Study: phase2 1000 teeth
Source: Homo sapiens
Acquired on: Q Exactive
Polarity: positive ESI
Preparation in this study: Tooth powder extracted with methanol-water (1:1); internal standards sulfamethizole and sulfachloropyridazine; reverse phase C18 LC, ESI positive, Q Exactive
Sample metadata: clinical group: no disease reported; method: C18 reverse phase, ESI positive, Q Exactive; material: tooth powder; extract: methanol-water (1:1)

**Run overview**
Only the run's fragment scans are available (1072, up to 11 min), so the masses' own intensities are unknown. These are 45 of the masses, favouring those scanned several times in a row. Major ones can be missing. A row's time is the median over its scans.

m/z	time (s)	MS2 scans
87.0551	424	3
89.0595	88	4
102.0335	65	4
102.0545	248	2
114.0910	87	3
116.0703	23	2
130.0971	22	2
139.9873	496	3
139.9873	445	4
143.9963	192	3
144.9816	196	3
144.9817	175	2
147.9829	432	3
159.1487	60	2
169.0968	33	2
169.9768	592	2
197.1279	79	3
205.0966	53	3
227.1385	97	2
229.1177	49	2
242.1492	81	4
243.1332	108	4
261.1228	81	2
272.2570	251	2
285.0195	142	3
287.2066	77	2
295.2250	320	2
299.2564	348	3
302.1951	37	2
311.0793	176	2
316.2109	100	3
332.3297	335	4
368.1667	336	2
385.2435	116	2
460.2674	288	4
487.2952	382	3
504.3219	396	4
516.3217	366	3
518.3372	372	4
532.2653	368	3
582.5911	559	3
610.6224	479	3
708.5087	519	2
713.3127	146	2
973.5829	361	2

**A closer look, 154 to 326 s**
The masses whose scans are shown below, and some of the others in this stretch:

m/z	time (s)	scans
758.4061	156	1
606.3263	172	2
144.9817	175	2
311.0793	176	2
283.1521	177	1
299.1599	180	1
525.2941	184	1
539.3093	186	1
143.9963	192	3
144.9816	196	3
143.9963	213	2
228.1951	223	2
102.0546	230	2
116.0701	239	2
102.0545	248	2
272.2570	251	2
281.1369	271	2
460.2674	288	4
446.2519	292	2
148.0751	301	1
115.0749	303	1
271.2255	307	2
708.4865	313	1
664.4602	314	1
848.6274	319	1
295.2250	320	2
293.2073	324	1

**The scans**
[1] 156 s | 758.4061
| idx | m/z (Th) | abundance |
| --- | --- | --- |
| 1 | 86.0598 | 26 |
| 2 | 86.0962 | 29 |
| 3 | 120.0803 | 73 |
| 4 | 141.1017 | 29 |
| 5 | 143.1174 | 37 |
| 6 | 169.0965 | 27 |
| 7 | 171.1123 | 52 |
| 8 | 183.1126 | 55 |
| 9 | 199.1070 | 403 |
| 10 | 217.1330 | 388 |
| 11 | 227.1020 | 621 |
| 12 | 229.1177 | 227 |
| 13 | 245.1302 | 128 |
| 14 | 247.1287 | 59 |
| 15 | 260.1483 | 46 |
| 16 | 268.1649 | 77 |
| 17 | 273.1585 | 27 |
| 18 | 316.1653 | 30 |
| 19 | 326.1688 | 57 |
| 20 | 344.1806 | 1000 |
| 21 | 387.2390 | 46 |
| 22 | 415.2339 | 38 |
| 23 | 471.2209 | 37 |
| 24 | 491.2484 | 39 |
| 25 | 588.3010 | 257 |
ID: Likely formula C37H55N7O10 ([M+H]+, ion C37H56N7O10+). (p = 0.82).
Possible structures for C37H55N7O10 [M+H]+ (probability): CC(NC(=O)C(N)C(C)C)C(=O)N1CCCC1C(=O)NC(Cc1ccccc1)C(=O)N1CCCC1C(=O)NC(CCC(=O)O)C(=O)NC(C(=O)O)C(C)C (in silico) 0.15; none of these 0.85
Annotated peaks: 588.3010 C29H42N5O8+; 387.2390 C21H31N4O3+; 268.1649 C13H22N3O3+; 260.1483 C12H22NO5+; 229.1177 C10H17N2O4+; 227.1020 C10H15N2O4+; 217.1330 C13H17N2O+; 199.1070 C9H15N2O3+; 183.1126 C9H15N2O2+; 171.1123 C8H15N2O2+; 120.0803 C8H10N+

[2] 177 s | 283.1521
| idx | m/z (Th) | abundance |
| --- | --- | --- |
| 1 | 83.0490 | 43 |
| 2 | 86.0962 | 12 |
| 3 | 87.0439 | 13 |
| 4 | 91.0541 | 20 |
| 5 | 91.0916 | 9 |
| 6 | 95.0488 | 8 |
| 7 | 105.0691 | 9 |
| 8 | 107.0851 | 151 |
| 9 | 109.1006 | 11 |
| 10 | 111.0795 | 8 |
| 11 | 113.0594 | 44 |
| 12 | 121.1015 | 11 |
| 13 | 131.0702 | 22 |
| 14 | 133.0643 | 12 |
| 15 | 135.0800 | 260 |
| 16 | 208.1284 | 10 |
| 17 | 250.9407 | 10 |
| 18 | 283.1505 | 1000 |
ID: Ranked ion formulas (unconfirmed): C15H23O5+, score 0.52. Assuming C15H23O5+: peaks explained: 135.0800 C9H11O+, 133.0643 C9H9O+, 131.0702 C6H11O3+, 121.1015 C9H13+, 113.0594 C6H9O2+, 109.1006 C8H13+, 107.0851 C8H11+, 91.0541 C7H7+, 87.0439 C4H7O2+, 83.0490 C5H7O+. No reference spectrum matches. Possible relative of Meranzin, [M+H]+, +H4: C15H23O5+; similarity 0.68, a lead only.

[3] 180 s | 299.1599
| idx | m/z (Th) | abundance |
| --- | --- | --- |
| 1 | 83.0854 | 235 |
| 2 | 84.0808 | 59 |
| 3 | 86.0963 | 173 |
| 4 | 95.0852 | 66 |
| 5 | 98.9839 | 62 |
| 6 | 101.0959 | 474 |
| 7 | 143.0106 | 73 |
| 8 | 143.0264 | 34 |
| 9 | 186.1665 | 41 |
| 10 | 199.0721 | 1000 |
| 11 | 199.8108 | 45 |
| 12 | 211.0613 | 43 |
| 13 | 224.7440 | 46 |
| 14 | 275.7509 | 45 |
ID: Small ions: 101.0959 C6H13O+, 95.0852 C7H11+, 86.0963 C5H12N+, 84.0808 C5H10N+, 83.0854 C6H11+. Often a marker: 86.0963 (leucine or isoleucine immonium); isomers are possible. No confident formula. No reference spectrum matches.

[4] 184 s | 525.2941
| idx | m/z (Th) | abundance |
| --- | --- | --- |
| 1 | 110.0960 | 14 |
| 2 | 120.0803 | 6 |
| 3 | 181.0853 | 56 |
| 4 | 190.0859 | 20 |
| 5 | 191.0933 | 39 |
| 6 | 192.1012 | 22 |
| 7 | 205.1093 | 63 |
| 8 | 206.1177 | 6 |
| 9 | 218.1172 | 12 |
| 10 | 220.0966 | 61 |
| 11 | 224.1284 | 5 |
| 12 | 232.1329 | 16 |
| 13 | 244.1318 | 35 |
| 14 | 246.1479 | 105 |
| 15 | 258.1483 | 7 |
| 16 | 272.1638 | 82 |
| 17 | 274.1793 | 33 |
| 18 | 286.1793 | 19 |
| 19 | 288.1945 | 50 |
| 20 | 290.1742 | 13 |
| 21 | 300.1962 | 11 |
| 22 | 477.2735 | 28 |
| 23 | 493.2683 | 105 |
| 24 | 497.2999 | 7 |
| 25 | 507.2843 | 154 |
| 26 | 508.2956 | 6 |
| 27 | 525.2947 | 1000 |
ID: Likely formula C30H40N2O6 ([M+H]+, ion C30H41N2O6+). (p = 0.80).
Annotated peaks: 525.2947 precursor; 507.2843 C30H39N2O5+ (loss of H2O); 497.2999 C29H41N2O5+ (loss of CO); 493.2683 C29H37N2O5+ (loss of CH4O); 477.2735 C29H37N2O4+ (loss of CH4O2); 300.1962 C19H26NO2+; 290.1742 C17H24NO3+; 288.1945 C18H26NO2+; 286.1793 C18H24NO2+; 274.1793 C17H24NO2+; 272.1638 C17H22NO2+; 258.1483 C16H20NO2+; 246.1479 C15H20NO2+; 244.1318 C15H18NO2+; 232.1329 C14H18NO2+; 220.0966 C12H14NO3+; 218.1172 C13H16NO2+; 205.1093 C12H15NO2+•; 192.1012 C11H14NO2+; 191.0933 C11H13NO2+•; 190.0859 C11H12NO2+; 181.0853 C10H13O3+; 110.0960 C7H12N+

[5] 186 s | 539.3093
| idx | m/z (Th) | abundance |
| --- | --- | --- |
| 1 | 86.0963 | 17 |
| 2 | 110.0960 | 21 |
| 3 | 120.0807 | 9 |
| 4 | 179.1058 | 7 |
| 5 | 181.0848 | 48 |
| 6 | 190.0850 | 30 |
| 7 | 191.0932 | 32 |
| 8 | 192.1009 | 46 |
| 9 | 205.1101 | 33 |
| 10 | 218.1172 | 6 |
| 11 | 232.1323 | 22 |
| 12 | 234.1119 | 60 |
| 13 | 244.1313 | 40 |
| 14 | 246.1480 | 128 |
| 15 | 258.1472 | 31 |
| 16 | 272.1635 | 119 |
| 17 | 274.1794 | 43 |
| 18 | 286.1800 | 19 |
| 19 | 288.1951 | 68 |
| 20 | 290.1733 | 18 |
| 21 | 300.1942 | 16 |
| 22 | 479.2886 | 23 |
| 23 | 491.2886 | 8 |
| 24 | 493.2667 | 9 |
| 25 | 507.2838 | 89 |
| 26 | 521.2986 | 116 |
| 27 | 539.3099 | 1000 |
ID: Likely formula C31H42N2O6 ([M+H]+, ion C31H43N2O6+). (p = 0.85).
Possible structures for C31H42N2O6 [M+H]+ (probability): CCC1C[N+]2([O-])CCc3cc(OC)c(OC)cc3C2CC1CC1c2cc(OC)c(OC)cc2CCN1C(C)=O (in silico) 0.12; none of these 0.88
Annotated peaks: 539.3099 precursor; 521.2986 C31H41N2O5+ (loss of H2O); 507.2838 C30H39N2O5+ (loss of CH4O); 493.2667 C29H37N2O5+ (loss of C2H6O); 491.2886 C30H39N2O4+ (loss of CH4O2); 479.2886 C29H39N2O4+ (loss of C2H4O2); 300.1942 C19H26NO2+; 290.1733 C17H24NO3+; 288.1951 C18H26NO2+; 286.1800 C18H24NO2+; 274.1794 C17H24NO2+; 272.1635 C17H22NO2+; 258.1472 C16H20NO2+; 246.1480 C15H20NO2+; 244.1313 C15H18NO2+; 234.1119 C13H16NO3+; 232.1323 C14H18NO2+; 218.1172 C13H16NO2+; 205.1101 C12H15NO2+•; 192.1009 C11H14NO2+; 191.0932 C11H13NO2+•; 190.0850 C11H12NO2+; 181.0848 C10H13O3+; 179.1058 C11H15O2+; 120.0807 C8H10N+; 110.0960 C7H12N+; 86.0963 C5H12N+

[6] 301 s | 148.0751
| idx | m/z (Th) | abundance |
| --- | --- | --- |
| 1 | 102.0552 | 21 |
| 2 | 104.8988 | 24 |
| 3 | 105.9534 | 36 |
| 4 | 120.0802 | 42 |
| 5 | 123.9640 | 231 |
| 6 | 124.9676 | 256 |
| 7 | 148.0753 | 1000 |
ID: The ion is C9H10NO+.

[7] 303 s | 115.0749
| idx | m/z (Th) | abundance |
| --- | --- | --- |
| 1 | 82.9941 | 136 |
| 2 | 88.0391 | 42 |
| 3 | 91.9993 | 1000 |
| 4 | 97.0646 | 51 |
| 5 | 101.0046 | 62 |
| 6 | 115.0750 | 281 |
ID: Likely formula C6H10O2 ([M+H]+, ion C6H11O2+). Much of the strong signal is not assigned to this ion.

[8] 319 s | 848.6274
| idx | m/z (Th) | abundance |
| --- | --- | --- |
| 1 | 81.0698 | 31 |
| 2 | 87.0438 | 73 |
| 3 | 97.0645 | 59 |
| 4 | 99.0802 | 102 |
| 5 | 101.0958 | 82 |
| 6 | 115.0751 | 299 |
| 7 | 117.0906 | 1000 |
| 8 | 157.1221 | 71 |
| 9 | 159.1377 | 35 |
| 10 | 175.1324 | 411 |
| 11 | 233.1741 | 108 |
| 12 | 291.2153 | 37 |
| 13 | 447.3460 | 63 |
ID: [M+NH4]+ of C42H86O15, probably CC(O)COC(C)COC(C)COC(C)COC(C)COC(C)COC(C)COC(C)COC(C)COC(C)COC(C)COC(C)COC(C)COC(C)CO. (p = 0.78). Class: Organooxygen compounds.
Possible structures for C42H86O15 [M+NH4]+ (probability): CC(O)COC(C)COC(C)COC(C)COC(C)COC(C)COC(C)COC(C)COC(C)COC(C)COC(C)COC(C)COC(C)COC(C)CO 0.78; none of these 0.22
Annotated peaks: 447.3460 C28H47O4+; 233.1741 C12H25O4+; 175.1324 C9H19O3+; 157.1221 C9H17O2+; 117.0906 C6H13O2+; 115.0751 C6H11O2+; 101.0958 C6H13O+; 99.0802 C6H11O+; 97.0645 C6H9O+; 87.0438 C4H7O2+

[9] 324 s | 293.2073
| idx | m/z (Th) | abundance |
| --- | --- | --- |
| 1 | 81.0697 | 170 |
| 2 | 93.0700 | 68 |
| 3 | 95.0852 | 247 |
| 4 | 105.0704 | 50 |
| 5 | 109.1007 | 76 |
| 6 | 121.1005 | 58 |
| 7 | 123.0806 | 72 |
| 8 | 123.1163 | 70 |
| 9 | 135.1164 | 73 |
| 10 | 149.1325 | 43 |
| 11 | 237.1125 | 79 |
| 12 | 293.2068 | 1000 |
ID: Likely formula C16H30O3 ([M+Na]+, ion C16H30NaO3+). This ion alone may not settle the call. (p = 0.82).
Annotated peaks: 293.2068 precursor; 149.1325 C11H17+; 135.1164 C10H15+; 123.1163 C9H15+; 123.0806 C8H11O+; 121.1005 C9H13+; 109.1007 C8H13+; 105.0704 C8H9+; 95.0852 C7H11+; 93.0700 C7H9+; 81.0697 C6H9+

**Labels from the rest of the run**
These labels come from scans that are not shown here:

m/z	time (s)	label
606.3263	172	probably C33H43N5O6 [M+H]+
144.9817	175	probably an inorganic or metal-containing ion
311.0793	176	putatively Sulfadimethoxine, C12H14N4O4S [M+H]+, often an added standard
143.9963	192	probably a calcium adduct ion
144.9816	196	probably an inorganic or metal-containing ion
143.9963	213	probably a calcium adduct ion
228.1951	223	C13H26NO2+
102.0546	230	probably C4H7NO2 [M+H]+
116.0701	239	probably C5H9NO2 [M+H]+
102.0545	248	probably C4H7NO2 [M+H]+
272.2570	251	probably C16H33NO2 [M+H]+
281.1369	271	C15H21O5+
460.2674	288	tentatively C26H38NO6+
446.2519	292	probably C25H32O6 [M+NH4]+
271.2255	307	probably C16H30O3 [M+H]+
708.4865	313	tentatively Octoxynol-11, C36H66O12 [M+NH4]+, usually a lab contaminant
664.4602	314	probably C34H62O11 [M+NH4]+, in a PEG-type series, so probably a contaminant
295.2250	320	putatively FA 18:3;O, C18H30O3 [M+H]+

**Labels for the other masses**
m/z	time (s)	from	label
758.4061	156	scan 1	probably C37H55N7O10 [M+H]+
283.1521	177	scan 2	unassigned
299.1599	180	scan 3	unassigned
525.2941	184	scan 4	probably C30H40N2O6 [M+H]+
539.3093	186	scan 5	probably C31H42N2O6 [M+H]+
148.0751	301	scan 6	probably C9H10NO+
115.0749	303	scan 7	probably C6H10O2 [M+H]+ (the spectrum may be mixed)
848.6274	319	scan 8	likely CC(O)COC(C)COC(C)COC(C)COC(C)COC(C)COC(C)COC(C)COC(C)COC(C)COC(C)COC(C)COC(C)COC(C)CO, C42H86O15 [M+NH4]+, usually a lab contaminant
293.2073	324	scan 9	probably C16H30O3 [M+Na]+